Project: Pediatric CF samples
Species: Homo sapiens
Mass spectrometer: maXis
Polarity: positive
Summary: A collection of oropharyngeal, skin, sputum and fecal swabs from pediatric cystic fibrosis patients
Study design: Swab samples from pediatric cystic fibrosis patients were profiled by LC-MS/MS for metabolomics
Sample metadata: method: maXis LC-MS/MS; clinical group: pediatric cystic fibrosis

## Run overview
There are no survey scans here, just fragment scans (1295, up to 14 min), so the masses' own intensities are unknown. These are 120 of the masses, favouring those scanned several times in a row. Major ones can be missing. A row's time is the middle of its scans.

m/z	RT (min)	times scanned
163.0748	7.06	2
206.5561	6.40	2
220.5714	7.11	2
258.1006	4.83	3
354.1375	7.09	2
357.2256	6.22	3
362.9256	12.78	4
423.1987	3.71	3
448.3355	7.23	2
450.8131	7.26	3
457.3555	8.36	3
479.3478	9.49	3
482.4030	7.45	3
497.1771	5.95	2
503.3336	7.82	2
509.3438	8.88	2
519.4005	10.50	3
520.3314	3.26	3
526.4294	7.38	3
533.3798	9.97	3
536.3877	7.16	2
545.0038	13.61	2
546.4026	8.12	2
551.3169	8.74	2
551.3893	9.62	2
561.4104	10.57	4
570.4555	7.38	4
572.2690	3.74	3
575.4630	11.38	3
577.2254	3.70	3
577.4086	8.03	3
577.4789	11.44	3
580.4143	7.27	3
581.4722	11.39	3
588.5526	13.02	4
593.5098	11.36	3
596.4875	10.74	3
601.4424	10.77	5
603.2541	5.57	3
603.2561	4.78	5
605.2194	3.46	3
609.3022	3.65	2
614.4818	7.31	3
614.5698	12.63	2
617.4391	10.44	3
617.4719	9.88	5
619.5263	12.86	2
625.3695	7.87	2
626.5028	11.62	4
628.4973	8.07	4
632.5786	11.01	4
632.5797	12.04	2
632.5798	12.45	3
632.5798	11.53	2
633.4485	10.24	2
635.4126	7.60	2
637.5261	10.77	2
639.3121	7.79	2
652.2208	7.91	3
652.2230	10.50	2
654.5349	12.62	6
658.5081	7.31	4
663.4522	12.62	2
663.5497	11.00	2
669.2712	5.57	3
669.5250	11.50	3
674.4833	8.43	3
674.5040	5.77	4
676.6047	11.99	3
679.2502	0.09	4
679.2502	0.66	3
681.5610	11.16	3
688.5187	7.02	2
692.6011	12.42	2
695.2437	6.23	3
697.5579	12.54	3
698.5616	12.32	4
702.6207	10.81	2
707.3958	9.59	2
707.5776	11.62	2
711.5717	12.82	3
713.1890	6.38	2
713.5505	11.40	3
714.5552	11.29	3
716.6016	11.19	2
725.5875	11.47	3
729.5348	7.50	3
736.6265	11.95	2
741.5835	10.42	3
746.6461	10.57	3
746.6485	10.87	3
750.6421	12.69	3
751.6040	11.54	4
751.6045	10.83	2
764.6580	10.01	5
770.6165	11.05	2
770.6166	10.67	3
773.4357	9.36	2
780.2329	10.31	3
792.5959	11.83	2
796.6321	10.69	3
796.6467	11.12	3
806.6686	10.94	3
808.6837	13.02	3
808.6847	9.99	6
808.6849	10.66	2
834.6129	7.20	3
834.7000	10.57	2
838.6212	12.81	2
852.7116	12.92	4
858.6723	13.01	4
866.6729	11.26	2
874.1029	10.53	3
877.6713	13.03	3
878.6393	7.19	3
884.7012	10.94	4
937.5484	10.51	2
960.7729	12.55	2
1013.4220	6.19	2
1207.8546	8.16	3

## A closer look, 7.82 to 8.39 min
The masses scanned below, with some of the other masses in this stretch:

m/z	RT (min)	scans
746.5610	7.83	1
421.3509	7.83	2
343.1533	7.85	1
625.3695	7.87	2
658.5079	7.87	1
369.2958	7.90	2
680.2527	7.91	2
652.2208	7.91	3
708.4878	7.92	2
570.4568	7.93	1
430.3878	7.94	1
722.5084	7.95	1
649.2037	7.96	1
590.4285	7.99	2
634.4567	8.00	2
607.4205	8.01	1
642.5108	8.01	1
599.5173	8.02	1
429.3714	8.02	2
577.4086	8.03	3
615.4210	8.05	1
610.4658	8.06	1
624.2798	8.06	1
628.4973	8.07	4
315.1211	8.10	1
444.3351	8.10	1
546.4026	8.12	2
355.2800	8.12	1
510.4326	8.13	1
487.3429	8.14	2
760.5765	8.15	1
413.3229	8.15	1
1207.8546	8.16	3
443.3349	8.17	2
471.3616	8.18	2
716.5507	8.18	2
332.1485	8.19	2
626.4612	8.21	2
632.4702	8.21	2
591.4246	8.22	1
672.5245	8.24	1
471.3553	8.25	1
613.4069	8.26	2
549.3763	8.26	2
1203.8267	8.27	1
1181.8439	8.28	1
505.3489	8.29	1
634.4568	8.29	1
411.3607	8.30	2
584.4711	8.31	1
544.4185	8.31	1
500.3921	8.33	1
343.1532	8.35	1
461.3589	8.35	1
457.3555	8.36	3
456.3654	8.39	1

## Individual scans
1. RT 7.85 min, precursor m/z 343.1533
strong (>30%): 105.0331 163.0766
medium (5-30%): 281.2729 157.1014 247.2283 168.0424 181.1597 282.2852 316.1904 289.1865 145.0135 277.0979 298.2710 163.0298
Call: Likely Di(propylene glycol) dibenzoate, CC(COCC(C)OC(=O)c1ccccc1)OC(=O)c1ccccc1 or a close isomer (C20H22O5, [M+H]+). Estimated probability 0.74. Likely class: Benzene and substituted derivatives.
Assigned peaks: 157.1014 C12H13+; 145.0135 C5H5O5+; 105.0331 C7H5O+
Ranked candidates for C20H22O5 [M+H]+: 0.43 Di(propylene glycol) dibenzoate, CC(COCC(C)OC(=O)c1ccccc1)OC(=O)c1ccccc1; 0.12 3-(2-benzoyloxypropoxy)propyl benzoate, CC(COCCCOC(=O)c1ccccc1)OC(=O)c1ccccc1; 0.09 2-(2-benzoyloxypropoxy)propyl benzoate, CC(COC(=O)c1ccccc1)OCC(C)OC(=O)c1ccccc1; 0.36 none of these

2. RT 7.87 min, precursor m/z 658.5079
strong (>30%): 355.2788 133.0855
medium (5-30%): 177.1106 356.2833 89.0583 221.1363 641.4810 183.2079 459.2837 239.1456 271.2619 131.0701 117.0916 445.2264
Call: The ion is C33H72NO11+.

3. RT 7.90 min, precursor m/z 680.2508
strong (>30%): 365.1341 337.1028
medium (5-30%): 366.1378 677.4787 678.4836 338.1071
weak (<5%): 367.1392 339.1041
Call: Tentative formulas, best first: C25H47NO18P+, score 0.35; C30H43NNaO15+, score 0.23.

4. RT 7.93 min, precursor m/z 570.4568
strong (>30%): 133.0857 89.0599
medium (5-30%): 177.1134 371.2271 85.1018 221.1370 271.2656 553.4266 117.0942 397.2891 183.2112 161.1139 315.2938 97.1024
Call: C29H64NO9+; most likely C29H60O9 as [M+NH4]+. No structure assigned. Estimated probability 0.74.
Assigned peaks: 553.4266 C29H61O9+ (loss of NH3); 371.2271 C16H35O9+; 221.1370 C10H21O5+; 177.1134 C11H15NO+•; 133.0857 C6H13O3+; 89.0599 C4H9O2+; 85.1018 C6H13+

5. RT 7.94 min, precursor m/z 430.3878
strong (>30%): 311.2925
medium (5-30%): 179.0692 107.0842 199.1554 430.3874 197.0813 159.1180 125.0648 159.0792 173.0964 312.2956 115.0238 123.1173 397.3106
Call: Best ion formula, uncertain: C25H52NO4+. Estimated probability 0.77.
Assigned peaks: 430.3874 precursor; 311.2925 C20H39O2+; 123.1173 C9H15+

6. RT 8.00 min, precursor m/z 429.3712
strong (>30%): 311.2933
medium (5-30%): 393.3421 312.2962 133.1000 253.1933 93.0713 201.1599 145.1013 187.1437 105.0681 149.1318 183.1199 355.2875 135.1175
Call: Best ion formula, uncertain: C29H49O2+. Estimated probability 0.82.
Assigned peaks: 311.2933 C20H39O2+; 149.1318 C11H17+; 145.1013 C11H13+; 133.1000 C10H13+

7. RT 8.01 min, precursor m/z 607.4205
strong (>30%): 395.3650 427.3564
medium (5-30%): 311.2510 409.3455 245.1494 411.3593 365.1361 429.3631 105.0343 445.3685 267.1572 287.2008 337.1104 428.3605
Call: Best ion formula, uncertain: C35H59O8+. This scan alone may not settle the call. Estimated probability 0.88.
Assigned peaks: 445.3685 C29H49O3+; 427.3564 C29H47O2+; 411.3593 C29H47O+; 409.3455 C29H45O+; 395.3650 C29H47+; 287.2008 C19H27O2+; 267.1572 C15H23O4+

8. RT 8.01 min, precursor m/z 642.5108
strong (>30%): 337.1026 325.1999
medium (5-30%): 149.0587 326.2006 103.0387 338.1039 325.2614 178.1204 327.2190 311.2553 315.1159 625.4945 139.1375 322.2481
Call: By mass alone: 103.0387 C4H7O3+.

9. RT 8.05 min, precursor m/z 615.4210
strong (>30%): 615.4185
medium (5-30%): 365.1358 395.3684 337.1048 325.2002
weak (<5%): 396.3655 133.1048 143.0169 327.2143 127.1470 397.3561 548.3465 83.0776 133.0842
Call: Best ion formula, uncertain: C35H60NaO7+. This ion alone may not settle the call.

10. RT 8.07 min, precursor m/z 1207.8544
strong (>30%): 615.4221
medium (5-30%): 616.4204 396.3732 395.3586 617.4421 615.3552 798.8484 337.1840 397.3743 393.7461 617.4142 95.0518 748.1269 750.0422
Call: Best ion formula, uncertain: C70H120NaO14+. This ion alone may not settle the call. Some main peaks are unassigned, so the spectrum may be mixed.

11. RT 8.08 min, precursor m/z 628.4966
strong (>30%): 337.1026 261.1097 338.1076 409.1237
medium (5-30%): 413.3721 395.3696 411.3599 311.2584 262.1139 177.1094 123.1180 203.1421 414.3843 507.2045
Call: Best ion formula, uncertain: C32H70NO10+. This scan alone may not settle the call.

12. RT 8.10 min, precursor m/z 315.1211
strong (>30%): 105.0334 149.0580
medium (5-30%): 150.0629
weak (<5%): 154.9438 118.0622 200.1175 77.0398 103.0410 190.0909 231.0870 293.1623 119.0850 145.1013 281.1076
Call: [M+H]+ of C18H18O5, probably Diethylene glycol dibenzoate, O=C(OCCOCCOC(=O)c1ccccc1)c1ccccc1. Estimated probability 0.71. Likely class: Benzene and substituted derivatives.
Assigned peaks: 105.0334 C7H5O+ benzoyl
Ranked candidates for C18H18O5 [M+H]+: 0.71 Diethylene glycol dibenzoate, O=C(OCCOCCOC(=O)c1ccccc1)c1ccccc1; 0.29 none of these

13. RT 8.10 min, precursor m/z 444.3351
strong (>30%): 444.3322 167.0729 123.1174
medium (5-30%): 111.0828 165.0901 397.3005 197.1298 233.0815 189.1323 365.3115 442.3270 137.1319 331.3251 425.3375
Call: By mass alone: 137.1319 C10H17+.

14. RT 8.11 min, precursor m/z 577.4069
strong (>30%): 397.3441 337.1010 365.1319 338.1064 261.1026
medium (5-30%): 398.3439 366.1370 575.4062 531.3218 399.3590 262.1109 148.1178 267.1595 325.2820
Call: Best ion formula, uncertain: C34H57O7+. Some main peaks are unassigned, so the spectrum may be mixed.

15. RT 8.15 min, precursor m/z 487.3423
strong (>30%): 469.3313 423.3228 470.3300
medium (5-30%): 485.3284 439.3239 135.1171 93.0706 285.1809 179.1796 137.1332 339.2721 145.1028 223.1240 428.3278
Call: Best ion formula, uncertain: C30H47O5+. Estimated probability 0.66.
Assigned peaks: 469.3313 C30H45O4+ (loss of H2O); 423.3228 C29H43O2+ (loss of CH2O2 + H2O); 179.1796 C13H23+; 135.1171 C10H15+; 93.0706 C7H9+

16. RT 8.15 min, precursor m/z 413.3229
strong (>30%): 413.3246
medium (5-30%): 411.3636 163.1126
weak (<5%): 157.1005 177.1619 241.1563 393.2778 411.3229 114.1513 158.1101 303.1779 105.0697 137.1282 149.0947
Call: By mass alone: 157.1005 C12H13+, 105.0697 C8H9+.

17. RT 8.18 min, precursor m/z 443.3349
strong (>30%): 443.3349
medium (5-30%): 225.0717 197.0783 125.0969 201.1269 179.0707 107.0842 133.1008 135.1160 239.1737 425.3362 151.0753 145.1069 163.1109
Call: By mass alone: 151.0753 C9H11O2+, 135.1160 C10H15+, 133.1008 C10H13+.

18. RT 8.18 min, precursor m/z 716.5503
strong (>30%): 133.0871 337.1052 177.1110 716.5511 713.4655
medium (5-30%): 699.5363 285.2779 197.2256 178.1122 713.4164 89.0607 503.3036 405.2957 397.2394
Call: C36H78NO12+; most likely C36H74O12 as [M+NH4]+. No structure assigned.

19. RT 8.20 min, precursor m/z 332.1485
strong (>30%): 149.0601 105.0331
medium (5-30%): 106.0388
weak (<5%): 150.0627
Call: Likely Diethylene glycol dibenzoate, O=C(OCCOCCOC(=O)c1ccccc1)c1ccccc1 or a close isomer (C18H18O5, [M+NH4]+). Estimated probability 0.86. Likely class: Benzene and substituted derivatives.
Assigned peaks: 149.0601 C9H9O2+; 105.0331 C7H5O+
Ranked candidates for C18H18O5 [M+NH4]+: 0.47 Diethylene glycol dibenzoate, O=C(OCCOCCOC(=O)c1ccccc1)c1ccccc1; 0.53 none of these

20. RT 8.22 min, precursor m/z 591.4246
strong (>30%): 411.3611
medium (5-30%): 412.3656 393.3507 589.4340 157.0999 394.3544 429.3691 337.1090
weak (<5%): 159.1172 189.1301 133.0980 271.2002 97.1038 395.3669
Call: C35H59O7+; most likely C35H58O7 as [M+H]+. No structure assigned. Estimated probability 0.89.
Assigned peaks: 411.3611 C29H47O+; 393.3507 C29H45+; 159.1172 C12H15+; 157.0999 C12H13+
Ranked candidates for C35H58O7 [M+H]+: 0.47 CCC(CCC(C)C1CCC2C3C(=O)C=C4CC(OC5OC(CO)C(O)C(O)C5O)CCC4(C)C3CCC12C)C(C)C; 0.53 none of these

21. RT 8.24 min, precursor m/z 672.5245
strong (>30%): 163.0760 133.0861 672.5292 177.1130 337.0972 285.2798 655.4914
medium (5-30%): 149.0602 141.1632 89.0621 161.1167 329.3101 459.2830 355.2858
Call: By mass alone: 161.1167 C8H17O3+, 141.1632 C10H21+, 133.0861 C6H13O3+.

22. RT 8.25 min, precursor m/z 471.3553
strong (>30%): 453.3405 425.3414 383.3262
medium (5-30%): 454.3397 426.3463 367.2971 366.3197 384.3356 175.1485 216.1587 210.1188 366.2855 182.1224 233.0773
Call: Not annotated.

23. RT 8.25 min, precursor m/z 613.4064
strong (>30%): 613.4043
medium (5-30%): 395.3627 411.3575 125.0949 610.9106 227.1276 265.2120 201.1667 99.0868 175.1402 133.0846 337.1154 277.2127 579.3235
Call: Appears at about the same time as scan 20, and together they fit one molecule, C35H58O7, as [M+H]+ there and [M+Na]+ here. That would make the ion C35H58NaO7+.

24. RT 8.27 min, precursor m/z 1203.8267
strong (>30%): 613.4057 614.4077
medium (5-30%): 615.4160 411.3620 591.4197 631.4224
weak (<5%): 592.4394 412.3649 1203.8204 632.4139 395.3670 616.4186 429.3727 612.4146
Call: Elutes with scan 20, and the two masses fit one molecule, C35H58O7, as [M+H]+ there and [2M+Na]+ here. That would make the ion C70H116NaO14+.

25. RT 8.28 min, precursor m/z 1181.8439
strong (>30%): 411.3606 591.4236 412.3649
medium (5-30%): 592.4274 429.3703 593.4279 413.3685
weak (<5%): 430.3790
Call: Elutes with scan 20, and together they fit one molecule, C35H58O7, as [M+H]+ there and [2M+H]+ here. That would make the ion C70H117O14+.

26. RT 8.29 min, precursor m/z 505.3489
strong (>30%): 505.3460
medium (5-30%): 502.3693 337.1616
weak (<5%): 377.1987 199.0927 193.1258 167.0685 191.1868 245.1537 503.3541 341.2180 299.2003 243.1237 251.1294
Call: Unassigned.

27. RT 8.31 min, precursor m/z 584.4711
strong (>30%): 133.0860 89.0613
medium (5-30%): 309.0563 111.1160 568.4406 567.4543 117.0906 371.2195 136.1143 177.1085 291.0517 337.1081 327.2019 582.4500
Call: Tentatively CCCCCCCCCCCCCCOCCOCCOCCOCCOCCOCCOCCOCCO or a related isomer (C30H62O9, [M+NH4]+). Estimated probability 0.69.
Assigned peaks: 568.4406 C29H62NO9+ (loss of CH4); 327.2019 C14H31O8+; 133.0860 C6H13O3+; 117.0906 C6H13O2+; 111.1160 C8H15+

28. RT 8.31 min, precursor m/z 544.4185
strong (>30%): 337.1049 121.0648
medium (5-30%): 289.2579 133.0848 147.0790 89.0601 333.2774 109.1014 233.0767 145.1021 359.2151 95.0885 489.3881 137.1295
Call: Best ion formula, uncertain: C30H58NO7+. Some main peaks are unassigned, so the spectrum may be mixed.

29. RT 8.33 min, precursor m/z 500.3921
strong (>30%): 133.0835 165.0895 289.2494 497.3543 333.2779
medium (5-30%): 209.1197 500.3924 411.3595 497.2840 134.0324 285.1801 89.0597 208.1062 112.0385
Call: By mass alone: 112.0385 C5H6NO2+, 89.0597 C4H9O2+.

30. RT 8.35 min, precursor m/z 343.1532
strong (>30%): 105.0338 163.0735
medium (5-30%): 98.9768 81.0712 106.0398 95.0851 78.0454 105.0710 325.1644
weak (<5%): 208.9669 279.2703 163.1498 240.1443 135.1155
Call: C20H23O5+; most likely C20H22O5 as [M+H]+. No structure assigned. This scan alone may not settle the call. Estimated probability 0.92.
Assigned peaks: 105.0338 C7H5O+; 95.0851 C7H11+
Ranked candidates for C20H22O5 [M+H]+: 0.34 Di(propylene glycol) dibenzoate, CC(COCC(C)OC(=O)c1ccccc1)OC(=O)c1ccccc1; 0.09 2-(2-benzoyloxypropoxy)propyl benzoate, CC(COC(=O)c1ccccc1)OCC(C)OC(=O)c1ccccc1; 0.57 none of these

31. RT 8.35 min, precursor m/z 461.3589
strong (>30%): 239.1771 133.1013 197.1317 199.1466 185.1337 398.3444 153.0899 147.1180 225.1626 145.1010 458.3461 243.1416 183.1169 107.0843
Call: Best ion formula, uncertain: C29H49O4+. This scan alone may not settle the call.

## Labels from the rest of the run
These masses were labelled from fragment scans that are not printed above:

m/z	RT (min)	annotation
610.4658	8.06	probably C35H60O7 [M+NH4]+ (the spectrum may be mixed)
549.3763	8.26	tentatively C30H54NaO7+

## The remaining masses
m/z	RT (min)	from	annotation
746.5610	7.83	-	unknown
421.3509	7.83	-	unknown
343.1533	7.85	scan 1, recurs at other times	likely Di(propylene glycol) dibenzoate or an isomer, C20H22O5 [M+H]+, usually a lab contaminant (perhaps background, or a peak's tail)
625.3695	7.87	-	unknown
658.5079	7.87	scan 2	probably C33H72NO11+
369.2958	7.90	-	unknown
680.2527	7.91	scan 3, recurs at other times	unknown (perhaps background, or a peak's tail)
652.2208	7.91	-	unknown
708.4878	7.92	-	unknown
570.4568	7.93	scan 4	probably C29H60O9 [M+NH4]+
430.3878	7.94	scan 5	tentatively C25H52NO4+
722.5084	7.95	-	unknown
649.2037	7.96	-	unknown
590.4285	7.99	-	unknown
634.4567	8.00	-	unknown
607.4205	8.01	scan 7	tentatively C35H59O8+
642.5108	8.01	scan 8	unknown
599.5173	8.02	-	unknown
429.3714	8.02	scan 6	tentatively C29H49O2+
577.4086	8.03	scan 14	tentatively C34H57O7+ (the spectrum may be mixed)
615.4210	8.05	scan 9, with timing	probably [M+Na]+ of the molecule that gives 610.4658 (C35H60O7)
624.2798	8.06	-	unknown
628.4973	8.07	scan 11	tentatively C32H70NO10+
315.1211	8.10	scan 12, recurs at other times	likely Diethylene glycol dibenzoate, C18H18O5 [M+H]+, usually a lab contaminant (perhaps background, or a peak's tail)
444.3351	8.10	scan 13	unknown
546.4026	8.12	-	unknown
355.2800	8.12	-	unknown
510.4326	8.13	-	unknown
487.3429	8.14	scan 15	tentatively C30H47O5+
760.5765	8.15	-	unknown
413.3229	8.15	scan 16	unknown
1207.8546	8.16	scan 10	tentatively C70H120NaO14+ (the spectrum may be mixed)
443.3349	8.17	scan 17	unknown
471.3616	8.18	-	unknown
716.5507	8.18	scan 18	probably C36H74O12 [M+NH4]+
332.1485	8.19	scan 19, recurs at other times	likely Diethylene glycol dibenzoate or an isomer, C18H18O5 [M+NH4]+, usually a lab contaminant (perhaps background, or a peak's tail)
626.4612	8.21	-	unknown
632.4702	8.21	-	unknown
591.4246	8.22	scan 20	probably C35H58O7 [M+H]+
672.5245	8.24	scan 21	unknown
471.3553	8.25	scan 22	unknown
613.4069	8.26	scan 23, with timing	probably [M+Na]+ of the molecule that gives 591.4246 (C35H58O7)
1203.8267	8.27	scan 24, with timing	probably [2M+Na]+ of the molecule that gives 591.4246 (C35H58O7)
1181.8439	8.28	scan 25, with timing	probably [2M+H]+ of the molecule that gives 591.4246 (C35H58O7)
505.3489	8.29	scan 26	unknown
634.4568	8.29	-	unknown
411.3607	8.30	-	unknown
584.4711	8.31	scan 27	tentatively CCCCCCCCCCCCCCOCCOCCOCCOCCOCCOCCOCCOCCO or an isomer, C30H62O9 [M+NH4]+, usually a lab contaminant
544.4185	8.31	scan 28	tentatively C30H58NO7+ (the spectrum may be mixed)
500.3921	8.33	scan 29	unknown
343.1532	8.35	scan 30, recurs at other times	probably C20H22O5 [M+H]+ (perhaps background, or a peak's tail)
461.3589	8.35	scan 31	tentatively C29H49O4+
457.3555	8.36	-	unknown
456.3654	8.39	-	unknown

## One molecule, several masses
- At 8.06 min, 2 masses probably come from one molecule, C35H60O7: 610.4658 [M+NH4]+ and 615.4210 [M+Na]+.
- At 8.22 min, 4 masses probably come from one molecule, C35H58O7: 591.4246 [M+H]+, 613.4069 [M+Na]+, 1181.8439 [2M+H]+ and 1203.8267 [2M+Na]+.